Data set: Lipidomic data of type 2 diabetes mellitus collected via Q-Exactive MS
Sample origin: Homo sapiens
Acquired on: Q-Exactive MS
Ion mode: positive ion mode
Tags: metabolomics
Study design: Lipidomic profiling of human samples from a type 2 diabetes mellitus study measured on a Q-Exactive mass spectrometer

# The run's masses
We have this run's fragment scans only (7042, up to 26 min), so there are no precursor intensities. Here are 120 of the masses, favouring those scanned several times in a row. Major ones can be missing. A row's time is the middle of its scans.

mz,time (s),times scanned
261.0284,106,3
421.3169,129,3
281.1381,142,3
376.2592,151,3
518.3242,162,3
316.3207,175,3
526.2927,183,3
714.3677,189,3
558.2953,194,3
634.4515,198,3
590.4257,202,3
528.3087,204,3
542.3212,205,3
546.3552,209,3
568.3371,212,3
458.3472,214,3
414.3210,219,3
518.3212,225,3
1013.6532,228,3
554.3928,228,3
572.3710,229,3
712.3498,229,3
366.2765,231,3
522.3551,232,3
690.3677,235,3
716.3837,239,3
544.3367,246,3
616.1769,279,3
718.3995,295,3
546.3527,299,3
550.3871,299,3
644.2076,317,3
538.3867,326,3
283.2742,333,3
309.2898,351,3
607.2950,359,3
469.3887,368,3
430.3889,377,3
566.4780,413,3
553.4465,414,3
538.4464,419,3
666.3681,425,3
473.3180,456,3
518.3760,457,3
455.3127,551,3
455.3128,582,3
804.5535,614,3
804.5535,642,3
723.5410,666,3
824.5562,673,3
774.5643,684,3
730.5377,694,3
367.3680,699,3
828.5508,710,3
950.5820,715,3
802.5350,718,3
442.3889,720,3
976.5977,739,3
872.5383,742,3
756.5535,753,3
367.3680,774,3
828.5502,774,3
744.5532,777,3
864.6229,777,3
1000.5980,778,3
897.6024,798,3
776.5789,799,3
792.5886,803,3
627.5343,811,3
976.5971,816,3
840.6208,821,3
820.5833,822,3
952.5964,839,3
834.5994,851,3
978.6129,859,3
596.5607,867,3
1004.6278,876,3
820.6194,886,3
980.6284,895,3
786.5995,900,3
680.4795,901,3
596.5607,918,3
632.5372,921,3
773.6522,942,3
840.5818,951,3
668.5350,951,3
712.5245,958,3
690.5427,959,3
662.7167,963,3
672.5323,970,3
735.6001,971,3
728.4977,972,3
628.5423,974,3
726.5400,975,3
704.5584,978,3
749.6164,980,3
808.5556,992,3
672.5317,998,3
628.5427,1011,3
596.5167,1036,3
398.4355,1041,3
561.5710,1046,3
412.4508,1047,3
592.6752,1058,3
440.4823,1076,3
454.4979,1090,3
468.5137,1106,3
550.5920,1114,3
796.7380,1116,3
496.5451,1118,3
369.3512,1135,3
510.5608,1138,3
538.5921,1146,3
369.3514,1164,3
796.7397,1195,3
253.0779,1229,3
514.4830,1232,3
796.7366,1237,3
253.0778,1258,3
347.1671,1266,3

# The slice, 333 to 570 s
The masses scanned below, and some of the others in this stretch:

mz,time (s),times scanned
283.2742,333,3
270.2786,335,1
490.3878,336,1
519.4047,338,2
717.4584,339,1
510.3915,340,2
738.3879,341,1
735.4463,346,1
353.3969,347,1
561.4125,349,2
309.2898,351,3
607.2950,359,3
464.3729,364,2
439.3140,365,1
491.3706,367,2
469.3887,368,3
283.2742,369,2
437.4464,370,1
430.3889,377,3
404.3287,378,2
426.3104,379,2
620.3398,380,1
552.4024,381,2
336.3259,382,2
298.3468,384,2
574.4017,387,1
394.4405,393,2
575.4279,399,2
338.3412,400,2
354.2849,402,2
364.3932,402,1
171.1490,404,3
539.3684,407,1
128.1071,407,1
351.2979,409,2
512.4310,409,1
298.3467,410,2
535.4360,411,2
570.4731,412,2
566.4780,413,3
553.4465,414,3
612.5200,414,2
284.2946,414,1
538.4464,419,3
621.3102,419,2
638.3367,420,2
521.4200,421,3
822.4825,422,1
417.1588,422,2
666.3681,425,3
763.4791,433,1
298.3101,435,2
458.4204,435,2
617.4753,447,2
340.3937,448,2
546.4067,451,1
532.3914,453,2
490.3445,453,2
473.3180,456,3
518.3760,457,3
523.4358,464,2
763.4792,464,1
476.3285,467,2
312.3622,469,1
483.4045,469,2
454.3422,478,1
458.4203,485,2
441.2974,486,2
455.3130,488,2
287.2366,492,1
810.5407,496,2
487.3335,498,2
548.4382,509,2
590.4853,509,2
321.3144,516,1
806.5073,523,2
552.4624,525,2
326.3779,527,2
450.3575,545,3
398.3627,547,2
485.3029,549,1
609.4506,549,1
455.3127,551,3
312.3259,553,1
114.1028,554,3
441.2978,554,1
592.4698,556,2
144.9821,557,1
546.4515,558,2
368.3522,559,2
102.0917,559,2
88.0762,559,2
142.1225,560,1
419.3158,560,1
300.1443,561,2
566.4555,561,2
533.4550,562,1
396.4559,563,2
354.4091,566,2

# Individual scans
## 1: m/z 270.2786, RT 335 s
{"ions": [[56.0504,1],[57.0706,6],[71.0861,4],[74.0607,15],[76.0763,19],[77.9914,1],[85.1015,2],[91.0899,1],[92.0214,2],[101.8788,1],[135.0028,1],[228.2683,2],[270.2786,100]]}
Composition C17H36NO+; not identified further. Confidence 0.98.
Peak formulas, by exact mass:
- 270.2786 C17H36NO+ precursor
- 228.2683 C15H34N+ loss of C2H2O
- 85.1015 C6H13+ loss of C11H23NO
- 76.0763 C3H10NO+ loss of C14H26
- 74.0607 C3H8NO+ loss of C14H28
- 71.0861 C5H11+ loss of C12H25NO
- 57.0706 C4H9+
- 56.0504 C3H6N+

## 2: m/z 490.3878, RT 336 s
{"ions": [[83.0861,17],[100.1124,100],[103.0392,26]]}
Composition C30H52NO4+; not identified further. Confidence 0.99. Likely class: Steroids and steroid derivatives.
Peak formulas, by exact mass:
- 103.0392 C4H7O3+
- 100.1124 C6H14N+
- 83.0861 C6H11+

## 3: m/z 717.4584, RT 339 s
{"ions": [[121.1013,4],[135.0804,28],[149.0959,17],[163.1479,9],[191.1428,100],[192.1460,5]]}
[M+NH4]+ of C42H57N3O6, probably Antioxidant TH-1790, Cc1cc(C(C)(C)C)c(O)c(C)c1Cn1c(=O)n(Cc2c(C)cc(C(C)(C)C)c(O)c2C)c(=O)n(Cc2c(C)cc(C(C)(C)C)c(O)c2C)c1=O. Confidence 0.82.
Peak formulas, by exact mass:
- 191.1428 C13H19O+ from *Cc1c(C)cc(C(C)(C)C)c(O)c1C
- 163.1479 C12H19+
- 149.0959 C10H13O+
- 135.0804 C9H11O+
- 121.1013 C9H13+
Candidates for C42H57N3O6 [M+NH4]+, with the chance of each:
- Antioxidant TH-1790, Cc1cc(C(C)(C)C)c(O)c(C)c1Cn1c(=O)n(Cc2c(C)cc(C(C)(C)C)c(O)c2C)c(=O)n(Cc2c(C)cc(C(C)(C)C)c(O)c2C)c1=O 0.82
- other 0.18

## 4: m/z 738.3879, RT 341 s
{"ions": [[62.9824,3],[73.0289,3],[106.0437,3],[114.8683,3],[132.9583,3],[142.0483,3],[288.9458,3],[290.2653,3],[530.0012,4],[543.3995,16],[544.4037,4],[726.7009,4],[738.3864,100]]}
Comes out with scan 3, and together they fit one molecule, C42H57N3O6, as [M+NH4]+ there and [M+K]+ here. That would make the ion C42H57KN3O6+.

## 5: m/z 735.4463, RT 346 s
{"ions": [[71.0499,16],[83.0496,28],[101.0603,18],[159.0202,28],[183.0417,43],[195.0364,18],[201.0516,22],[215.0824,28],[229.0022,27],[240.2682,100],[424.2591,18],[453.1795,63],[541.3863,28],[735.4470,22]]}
Low-mass fragments fit 101.0603 C5H9O2+, 83.0496 C5H7O+, 71.0499 C4H7O+.

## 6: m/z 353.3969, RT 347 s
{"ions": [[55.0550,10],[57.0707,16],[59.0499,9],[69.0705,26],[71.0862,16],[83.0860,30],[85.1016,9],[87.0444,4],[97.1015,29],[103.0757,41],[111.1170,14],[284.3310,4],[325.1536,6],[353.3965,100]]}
Low-mass fragments fit 111.1170 C8H15+, 103.0757 C5H11O2+, 97.1015 C7H13+, 87.0444 C4H7O2+, 85.1016 C6H13+, 83.0860 C6H11+, 71.0862 C5H11+, 69.0705 C5H9+.

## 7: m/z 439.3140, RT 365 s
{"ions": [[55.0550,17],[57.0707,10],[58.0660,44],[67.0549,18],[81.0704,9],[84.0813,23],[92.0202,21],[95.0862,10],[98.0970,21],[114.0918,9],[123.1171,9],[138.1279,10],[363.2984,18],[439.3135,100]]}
Low-mass fragments fit 138.1279 C9H16N+, 123.1171 C9H15+, 114.0918 C6H12NO+, 98.0970 C6H12N+, 95.0862 C7H11+, 84.0813 C5H10N+, 81.0704 C6H9+, 67.0549 C5H7+.

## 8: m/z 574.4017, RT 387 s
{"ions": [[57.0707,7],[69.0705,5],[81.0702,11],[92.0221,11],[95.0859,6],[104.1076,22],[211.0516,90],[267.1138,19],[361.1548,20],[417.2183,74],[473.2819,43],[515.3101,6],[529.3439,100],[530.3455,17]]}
Low-mass fragments fit 104.1076 C5H14NO+, 95.0859 C7H11+, 81.0702 C6H9+, 69.0705 C5H9+.

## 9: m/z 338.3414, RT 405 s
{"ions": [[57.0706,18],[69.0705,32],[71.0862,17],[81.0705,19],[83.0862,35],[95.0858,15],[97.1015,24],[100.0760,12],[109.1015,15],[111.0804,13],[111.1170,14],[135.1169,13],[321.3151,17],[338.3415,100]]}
C22H43NO, seen as [M+H]+: FA 22:1 amide. Compound class: fatty acid amide.
Peak formulas, by exact mass:
- 338.3415 C22H44NO+ precursor
- 321.3151 C22H41O+ loss of NH3
- 135.1169 C10H15+
- 111.1170 C8H15+
- 111.0804 C7H11O+
- 109.1015 C8H13+
- 100.0760 C5H10NO+
- 97.1015 C7H13+
- 95.0858 C7H11+
- 83.0862 C6H11+
- 81.0705 C6H9+
- 71.0862 C5H11+
- 69.0705 C5H9+
- 57.0706 C4H9+

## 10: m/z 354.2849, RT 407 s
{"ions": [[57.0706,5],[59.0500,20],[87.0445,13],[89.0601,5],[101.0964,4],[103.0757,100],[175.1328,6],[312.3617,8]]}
C17H40NO6+; most likely C17H36O6 as [M+NH4]+. No structure assigned. Confidence 0.94. Likely class: Organooxygen compounds.
Peak formulas, by exact mass:
- 175.1328 C9H19O3+
- 103.0757 C5H11O2+
- 101.0964 C6H13O+
- 89.0601 C4H9O2+
- 87.0445 C4H7O2+
- 59.0500 C3H7O+
- 57.0706 C4H9+
Candidates for C17H36O6 [M+NH4]+, with the chance of each:
- CCCCOCCOCCOCOCCOCCOCCCC 0.42
- other 0.58

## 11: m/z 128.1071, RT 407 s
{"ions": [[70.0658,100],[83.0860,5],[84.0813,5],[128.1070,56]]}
Composition C7H14NO+; not identified further. Confidence 0.99.
Peak formulas, by exact mass:
- 128.1070 C7H14NO+ precursor
- 84.0813 C5H10N+ loss of C2H4O
- 83.0860 C6H11+ loss of CH3NO
- 70.0658 C4H8N+ loss of C3H6O

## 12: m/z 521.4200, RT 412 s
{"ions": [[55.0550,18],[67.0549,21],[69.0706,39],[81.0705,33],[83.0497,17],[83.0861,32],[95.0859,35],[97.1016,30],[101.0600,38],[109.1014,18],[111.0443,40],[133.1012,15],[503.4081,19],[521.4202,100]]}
The ion is best explained as C32H57O5+.
Peak formulas, by exact mass:
- 521.4202 C32H57O5+ precursor
- 133.1012 C10H13+
- 111.0443 C6H7O2+
- 109.1014 C8H13+
- 101.0600 C5H9O2+
- 97.1016 C7H13+
- 95.0859 C7H11+
- 83.0861 C6H11+
- 83.0497 C5H7O+
- 81.0705 C6H9+
- 69.0706 C5H9+
- 67.0549 C5H7+
- 55.0550 C4H7+

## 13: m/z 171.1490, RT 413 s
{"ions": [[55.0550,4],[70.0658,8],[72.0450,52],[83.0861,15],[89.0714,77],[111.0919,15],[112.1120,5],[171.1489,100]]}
C9H19N2O+; most likely C9H18N2O as [M+H]+. No structure assigned. Confidence 0.92.
Peak formulas, by exact mass:
- 171.1489 C9H19N2O+ precursor
- 112.1120 C7H14N+ loss of C2H5NO
- 111.0919 C6H11N2+ loss of C3H8O
- 89.0714 C3H9N2O+ loss of C6H10
- 83.0861 C6H11+ loss of C3H8N2O
- 72.0450 C3H6NO+ loss of C6H13N
- 70.0658 C4H8N+ loss of C5H11NO
- 55.0550 C4H7+ loss of C5H12N2O
Candidates for C9H18N2O [M+H]+, with the chance of each:
- 3-Cyclohexyl-1,1-dimethylurea, CN(C)C(=O)NC1CCCCC1 0.28
- other 0.72

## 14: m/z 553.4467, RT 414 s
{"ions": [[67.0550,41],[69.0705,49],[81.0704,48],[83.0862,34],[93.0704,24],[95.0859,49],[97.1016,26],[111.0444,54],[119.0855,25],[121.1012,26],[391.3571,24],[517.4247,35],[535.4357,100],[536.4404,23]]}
Formula only (level 4): ion C33H61O6+; adduct uncertain.
Peak formulas, by exact mass:
- 535.4357 C33H59O5+ loss of H2O
- 517.4247 C33H57O4+ loss of 2 H2O
- 391.3571 C26H47O2+ loss of C7H14O4
- 121.1012 C9H13+
- 119.0855 C9H11+
- 111.0444 C6H7O2+
- 97.1016 C7H13+
- 95.0859 C7H11+
- 93.0704 C7H9+
- 83.0862 C6H11+
- 81.0704 C6H9+
- 69.0705 C5H9+
- 67.0550 C5H7+

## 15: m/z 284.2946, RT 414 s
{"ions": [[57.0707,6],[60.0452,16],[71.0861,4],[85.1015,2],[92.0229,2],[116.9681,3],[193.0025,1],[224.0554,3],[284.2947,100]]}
C18H38NO+; most likely C18H37NO as [M+H]+. No structure assigned. Confidence 0.99.
Peak formulas, by exact mass:
- 284.2947 C18H38NO+ precursor
- 85.1015 C6H13+ loss of C12H25NO
- 71.0861 C5H11+
- 60.0452 C2H6NO+
- 57.0707 C4H9+
Candidates for C18H37NO [M+H]+, with the chance of each:
- N-hexadecylacetamide, CCCCCCCCCCCCCCCCNC(C)=O 0.24
- other 0.76

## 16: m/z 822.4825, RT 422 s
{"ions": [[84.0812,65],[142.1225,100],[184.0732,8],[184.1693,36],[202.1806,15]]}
Low-mass fragments fit 142.1225 C8H16NO+, 84.0812 C5H10N+.

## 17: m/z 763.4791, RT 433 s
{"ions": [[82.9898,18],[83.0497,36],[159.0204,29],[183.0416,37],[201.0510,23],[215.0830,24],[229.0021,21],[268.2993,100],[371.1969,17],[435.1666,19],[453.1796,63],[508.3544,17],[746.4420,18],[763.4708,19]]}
Low-mass fragments fit 83.0497 C5H7O+.

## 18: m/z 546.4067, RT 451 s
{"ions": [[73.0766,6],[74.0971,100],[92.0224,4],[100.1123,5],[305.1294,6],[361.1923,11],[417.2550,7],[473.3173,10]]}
Low-mass fragments fit 74.0971 C4H12N+, 73.0766 C3H9N2+.

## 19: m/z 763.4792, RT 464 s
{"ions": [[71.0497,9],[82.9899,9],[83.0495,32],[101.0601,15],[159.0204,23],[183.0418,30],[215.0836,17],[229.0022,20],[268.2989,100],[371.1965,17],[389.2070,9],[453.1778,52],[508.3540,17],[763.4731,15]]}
Low-mass fragments fit 101.0601 C5H9O2+, 83.0495 C5H7O+, 71.0497 C4H7O+.

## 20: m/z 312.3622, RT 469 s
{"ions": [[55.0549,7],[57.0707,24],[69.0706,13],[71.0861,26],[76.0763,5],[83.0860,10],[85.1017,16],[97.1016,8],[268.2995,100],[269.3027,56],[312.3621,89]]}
Composition C21H46N+; not identified further.

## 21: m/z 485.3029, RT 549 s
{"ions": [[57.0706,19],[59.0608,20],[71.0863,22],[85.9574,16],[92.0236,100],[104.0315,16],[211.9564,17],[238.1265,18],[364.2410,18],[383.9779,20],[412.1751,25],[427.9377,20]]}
Low-mass fragments fit 71.0863 C5H11+, 59.0608 C2H7N2+.

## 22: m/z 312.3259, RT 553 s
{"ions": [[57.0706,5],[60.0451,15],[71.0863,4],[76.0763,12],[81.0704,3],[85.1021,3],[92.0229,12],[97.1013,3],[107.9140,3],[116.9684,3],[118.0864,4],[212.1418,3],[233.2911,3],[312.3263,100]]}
C20H42NO+; most likely C20H41NO as [M+H]+. No structure assigned. Confidence 0.81.
Peak formulas, by exact mass:
- 312.3263 C20H42NO+ precursor
- 97.1013 C7H13+
- 85.1021 C6H13+
- 81.0704 C6H9+
- 76.0763 C3H10NO+
- 71.0863 C5H11+
- 60.0451 C2H6NO+
- 57.0706 C4H9+
Candidates for C20H41NO [M+H]+, with the chance of each:
- N-octadecylacetamide, CCCCCCCCCCCCCCCCCCNC(C)=O 0.27
- other 0.73

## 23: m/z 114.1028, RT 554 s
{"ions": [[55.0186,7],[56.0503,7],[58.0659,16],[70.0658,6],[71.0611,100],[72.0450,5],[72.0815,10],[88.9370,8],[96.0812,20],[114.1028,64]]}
C5H12N3+; most likely C5H11N3 as [M+H]+. No structure assigned. Confidence 0.73.
Peak formulas, by exact mass:
- 114.1028 C5H12N3+ precursor
- 72.0815 C4H10N+ loss of CH2N2
- 71.0611 C3H7N2+ loss of C2H5N
- 70.0658 C4H8N+ loss of CH4N2
- 58.0659 C3H8N+ loss of C2H4N2
- 56.0503 C3H6N+ loss of C2H6N2

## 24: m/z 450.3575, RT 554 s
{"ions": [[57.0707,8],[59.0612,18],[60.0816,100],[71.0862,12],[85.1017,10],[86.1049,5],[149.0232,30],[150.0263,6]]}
Best ion formula, uncertain: C27H48NO4+. Another ion of the same compound would help confirm this. Confidence 0.87.
Peak formulas, by exact mass:
- 149.0232 C8H5O3+
- 85.1017 C6H13+
- 71.0862 C5H11+
- 57.0707 C4H9+

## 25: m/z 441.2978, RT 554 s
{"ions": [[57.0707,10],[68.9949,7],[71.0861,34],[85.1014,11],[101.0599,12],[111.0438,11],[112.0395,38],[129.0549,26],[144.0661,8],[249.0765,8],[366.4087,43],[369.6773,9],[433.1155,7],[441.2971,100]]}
Composition C26H42NaO4+; not identified further. Another ion of the same compound would help confirm this.

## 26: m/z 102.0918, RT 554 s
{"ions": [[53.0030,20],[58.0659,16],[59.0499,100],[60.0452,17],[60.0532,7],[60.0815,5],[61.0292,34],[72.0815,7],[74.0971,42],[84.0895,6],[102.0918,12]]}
Best ion formula, uncertain: C5H12NO+. Confidence 0.90.
Peak formulas, by exact mass:
- 102.0918 C5H12NO+ precursor
- 74.0971 C4H12N+ loss of CO
- 72.0815 C4H10N+ loss of CH2O
- 60.0815 C3H10N+ loss of C2H2O
- 60.0452 C2H6NO+ loss of C3H6
- 59.0499 C3H7O+ loss of C2H5N
- 58.0659 C3H8N+ loss of C2H4O

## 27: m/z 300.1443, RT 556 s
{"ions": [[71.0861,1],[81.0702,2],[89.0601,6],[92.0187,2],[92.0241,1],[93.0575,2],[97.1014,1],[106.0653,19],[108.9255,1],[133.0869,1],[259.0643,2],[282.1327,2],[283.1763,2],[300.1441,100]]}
Best ion formula, uncertain: C14H22NO6+. This scan alone may not settle the call. Confidence 0.79.
Peak formulas, by exact mass:
- 300.1441 C14H22NO6+ precursor
- 133.0869 C6H13O3+ loss of C8H9NO3
- 106.0653 C7H8N+ loss of C7H14O6
- 97.1014 C7H13+
- 89.0601 C4H9O2+
- 81.0702 C6H9+
- 71.0861 C5H11+

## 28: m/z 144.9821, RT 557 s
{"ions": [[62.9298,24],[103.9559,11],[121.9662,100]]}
Reads as inorganic or metal-containing ion. Confidence 0.80.

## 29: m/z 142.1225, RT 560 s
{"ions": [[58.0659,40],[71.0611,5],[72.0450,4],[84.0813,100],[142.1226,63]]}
C8H16NO+; most likely C8H15NO as [M+H]+. No structure assigned. Confidence 0.72.
Peak formulas, by exact mass:
- 142.1226 C8H16NO+ precursor
- 84.0813 C5H10N+ loss of C3H6O
- 72.0450 C3H6NO+ loss of C5H10
- 58.0659 C3H8N+ loss of C5H8O

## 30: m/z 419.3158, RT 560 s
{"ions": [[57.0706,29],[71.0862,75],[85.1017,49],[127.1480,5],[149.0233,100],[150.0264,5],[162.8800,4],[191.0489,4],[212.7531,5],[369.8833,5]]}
C26H43O4+; most likely C26H42O4 as [M+H]+. No structure assigned. Confidence 0.98. Likely class: Benzene and substituted derivatives.
Peak formulas, by exact mass:
- 149.0233 C8H5O3+
- 127.1480 C9H19+
- 85.1017 C6H13+
- 71.0862 C5H11+
- 57.0706 C4H9+

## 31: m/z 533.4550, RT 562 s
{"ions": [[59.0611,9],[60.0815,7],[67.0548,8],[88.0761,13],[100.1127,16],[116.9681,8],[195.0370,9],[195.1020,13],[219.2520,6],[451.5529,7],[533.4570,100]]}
Composition C32H62NaO4+; not identified further. Another ion of the same compound would help confirm this.

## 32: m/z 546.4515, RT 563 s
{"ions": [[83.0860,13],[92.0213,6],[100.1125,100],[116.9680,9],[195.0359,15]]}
Candidate ion formulas, none certain: C34H60NO4+ 0.80. Under C34H60NO4+: assigned ions: 100.1125 C6H14N+, 83.0860 C6H11+.

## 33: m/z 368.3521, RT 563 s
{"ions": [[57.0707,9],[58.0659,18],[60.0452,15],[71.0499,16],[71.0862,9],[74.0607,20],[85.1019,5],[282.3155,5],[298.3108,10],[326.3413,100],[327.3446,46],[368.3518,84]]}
Composition C23H46NO2+; not identified further.

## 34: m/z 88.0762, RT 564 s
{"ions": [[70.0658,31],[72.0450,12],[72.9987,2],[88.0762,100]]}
C4H10NO+; most likely C4H9NO as [M+H]+. No structure assigned. Confidence 0.83.
Peak formulas, by exact mass:
- 88.0762 C4H10NO+ precursor
- 72.0450 C3H6NO+ loss of CH4
- 70.0658 C4H8N+ loss of H2O

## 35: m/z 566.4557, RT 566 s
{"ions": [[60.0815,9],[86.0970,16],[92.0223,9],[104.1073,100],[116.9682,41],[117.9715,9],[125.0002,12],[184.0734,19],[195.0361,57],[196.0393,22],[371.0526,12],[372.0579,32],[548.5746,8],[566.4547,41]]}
Probably LPC O-22:0, C30H64NO6P, as [M+H]+.

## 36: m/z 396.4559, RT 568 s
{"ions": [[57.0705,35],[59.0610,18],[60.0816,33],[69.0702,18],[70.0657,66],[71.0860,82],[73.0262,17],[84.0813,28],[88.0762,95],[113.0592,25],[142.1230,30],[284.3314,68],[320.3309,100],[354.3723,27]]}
Low-mass fragments fit 142.1230 C8H16NO+, 88.0762 C4H10NO+, 84.0813 C5H10N+, 71.0860 C5H11+, 70.0657 C4H8N+, 69.0702 C5H9+, 59.0610 C2H7N2+, 57.0705 C4H9+.

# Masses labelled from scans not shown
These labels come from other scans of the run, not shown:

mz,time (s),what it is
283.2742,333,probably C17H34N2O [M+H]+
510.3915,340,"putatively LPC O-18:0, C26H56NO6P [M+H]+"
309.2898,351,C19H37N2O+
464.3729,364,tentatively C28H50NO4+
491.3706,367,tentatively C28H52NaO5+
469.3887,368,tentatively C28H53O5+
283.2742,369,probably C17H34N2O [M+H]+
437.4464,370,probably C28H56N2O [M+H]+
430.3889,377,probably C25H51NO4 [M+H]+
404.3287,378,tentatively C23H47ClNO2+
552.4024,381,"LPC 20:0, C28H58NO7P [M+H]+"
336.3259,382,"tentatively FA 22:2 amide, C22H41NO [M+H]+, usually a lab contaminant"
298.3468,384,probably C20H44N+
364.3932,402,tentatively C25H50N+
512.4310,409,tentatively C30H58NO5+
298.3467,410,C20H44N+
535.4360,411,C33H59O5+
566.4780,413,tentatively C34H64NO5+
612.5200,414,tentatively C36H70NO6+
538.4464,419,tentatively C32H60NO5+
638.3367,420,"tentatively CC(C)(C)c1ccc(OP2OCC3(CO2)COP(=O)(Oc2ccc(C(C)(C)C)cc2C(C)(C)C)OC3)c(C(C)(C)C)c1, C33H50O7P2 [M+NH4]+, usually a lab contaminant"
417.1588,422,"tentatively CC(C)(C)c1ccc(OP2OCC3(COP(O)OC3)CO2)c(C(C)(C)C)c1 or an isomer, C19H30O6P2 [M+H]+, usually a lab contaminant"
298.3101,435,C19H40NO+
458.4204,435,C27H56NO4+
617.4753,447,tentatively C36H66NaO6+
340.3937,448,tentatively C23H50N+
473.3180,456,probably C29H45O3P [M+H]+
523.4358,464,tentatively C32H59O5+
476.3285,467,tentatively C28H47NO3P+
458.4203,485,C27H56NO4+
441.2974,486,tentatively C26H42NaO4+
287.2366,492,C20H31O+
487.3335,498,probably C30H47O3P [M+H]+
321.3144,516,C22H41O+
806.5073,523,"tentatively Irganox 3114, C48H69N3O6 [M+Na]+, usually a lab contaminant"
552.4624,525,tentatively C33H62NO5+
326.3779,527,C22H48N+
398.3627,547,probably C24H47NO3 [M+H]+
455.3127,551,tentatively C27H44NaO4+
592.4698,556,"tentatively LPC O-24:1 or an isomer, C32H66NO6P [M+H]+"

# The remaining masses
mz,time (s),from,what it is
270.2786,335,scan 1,C17H36NO+
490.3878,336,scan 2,C30H52NO4+
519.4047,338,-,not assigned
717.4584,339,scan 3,"likely Antioxidant TH-1790, C42H57N3O6 [M+NH4]+, usually a lab contaminant"
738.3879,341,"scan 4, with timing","probably [M+K]+ of the molecule that gives 717.4584 (likely Antioxidant TH-1790), usually a lab contaminant"
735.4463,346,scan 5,not assigned
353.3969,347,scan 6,not assigned
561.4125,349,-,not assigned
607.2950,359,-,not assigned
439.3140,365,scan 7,not assigned
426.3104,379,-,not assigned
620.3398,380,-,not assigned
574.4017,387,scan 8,not assigned
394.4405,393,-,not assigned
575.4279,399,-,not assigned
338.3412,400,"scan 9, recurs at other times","putatively FA 22:1 amide, C22H43NO [M+H]+, usually a lab contaminant (perhaps background, or a peak's tail)"
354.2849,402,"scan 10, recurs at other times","probably C17H36O6 [M+NH4]+ (perhaps background, or a peak's tail)"
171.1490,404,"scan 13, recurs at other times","probably C9H18N2O [M+H]+ (perhaps background, or a peak's tail)"
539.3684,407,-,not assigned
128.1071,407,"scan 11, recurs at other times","C7H14NO+ (perhaps background, or a peak's tail)"
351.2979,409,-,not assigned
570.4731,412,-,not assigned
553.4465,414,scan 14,C33H61O6+
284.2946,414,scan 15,probably C18H37NO [M+H]+
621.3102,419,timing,"probably [M+H]+ of the molecule that gives 638.3367 (C33H50O7P2), usually a lab contaminant"
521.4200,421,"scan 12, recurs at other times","C32H57O5+ (perhaps background, or a peak's tail)"
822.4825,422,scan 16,not assigned
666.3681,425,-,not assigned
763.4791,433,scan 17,not assigned
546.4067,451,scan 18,not assigned
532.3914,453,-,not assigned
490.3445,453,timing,probably [M+NH4]+ of the molecule that gives 473.3180 (C29H45O3P)
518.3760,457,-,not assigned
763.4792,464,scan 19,not assigned
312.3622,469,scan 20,probably C21H46N+
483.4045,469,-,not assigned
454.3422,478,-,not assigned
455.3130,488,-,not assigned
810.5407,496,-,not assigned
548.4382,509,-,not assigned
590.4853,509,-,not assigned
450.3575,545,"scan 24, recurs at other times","tentatively C27H48NO4+ (perhaps background, or a peak's tail)"
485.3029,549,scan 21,not assigned
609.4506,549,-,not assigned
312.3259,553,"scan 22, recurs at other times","probably C20H41NO [M+H]+ (perhaps background, or a peak's tail)"
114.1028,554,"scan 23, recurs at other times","probably C5H11N3 [M+H]+ (perhaps background, or a peak's tail)"
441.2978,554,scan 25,probably C26H42NaO4+
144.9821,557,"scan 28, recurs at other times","probably an inorganic or metal-containing ion (perhaps background, or a peak's tail)"
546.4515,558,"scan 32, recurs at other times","not assigned (perhaps background, or a peak's tail)"
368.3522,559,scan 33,probably C23H46NO2+
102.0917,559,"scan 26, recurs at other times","tentatively C5H12NO+ (perhaps background, or a peak's tail)"
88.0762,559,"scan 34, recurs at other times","probably C4H9NO [M+H]+ (perhaps background, or a peak's tail)"
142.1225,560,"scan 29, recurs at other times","probably C8H15NO [M+H]+ (perhaps background, or a peak's tail)"
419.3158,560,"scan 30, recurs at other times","probably C26H42O4 [M+H]+ (perhaps background, or a peak's tail)"
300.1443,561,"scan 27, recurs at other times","tentatively C14H22NO6+ (perhaps background, or a peak's tail)"
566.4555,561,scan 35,"likely LPC O-22:0, C30H64NO6P [M+H]+"
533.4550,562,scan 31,probably C32H62NaO4+
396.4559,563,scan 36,not assigned
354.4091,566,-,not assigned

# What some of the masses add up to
- At 339 s, 2 masses probably come from one molecule, likely Antioxidant TH-1790 (C42H57N3O6), usually a lab contaminant: 717.4584 [M+NH4]+ and 738.3879 [M+K]+.
- At 420 s, 2 masses probably come from one molecule, tentatively CC(C)(C)c1ccc(OP2OCC3(CO2)COP(=O)(Oc2ccc(C(C)(C)C)cc2C(C)(C)C)OC3)c(C(C)(C)C)c1 (C33H50O7P2), usually a lab contaminant: 638.3367 [M+NH4]+ and 621.3102 [M+H]+.
- At 456 s, 2 masses probably come from one molecule, C29H45O3P: 473.3180 [M+H]+ and 490.3445 [M+NH4]+.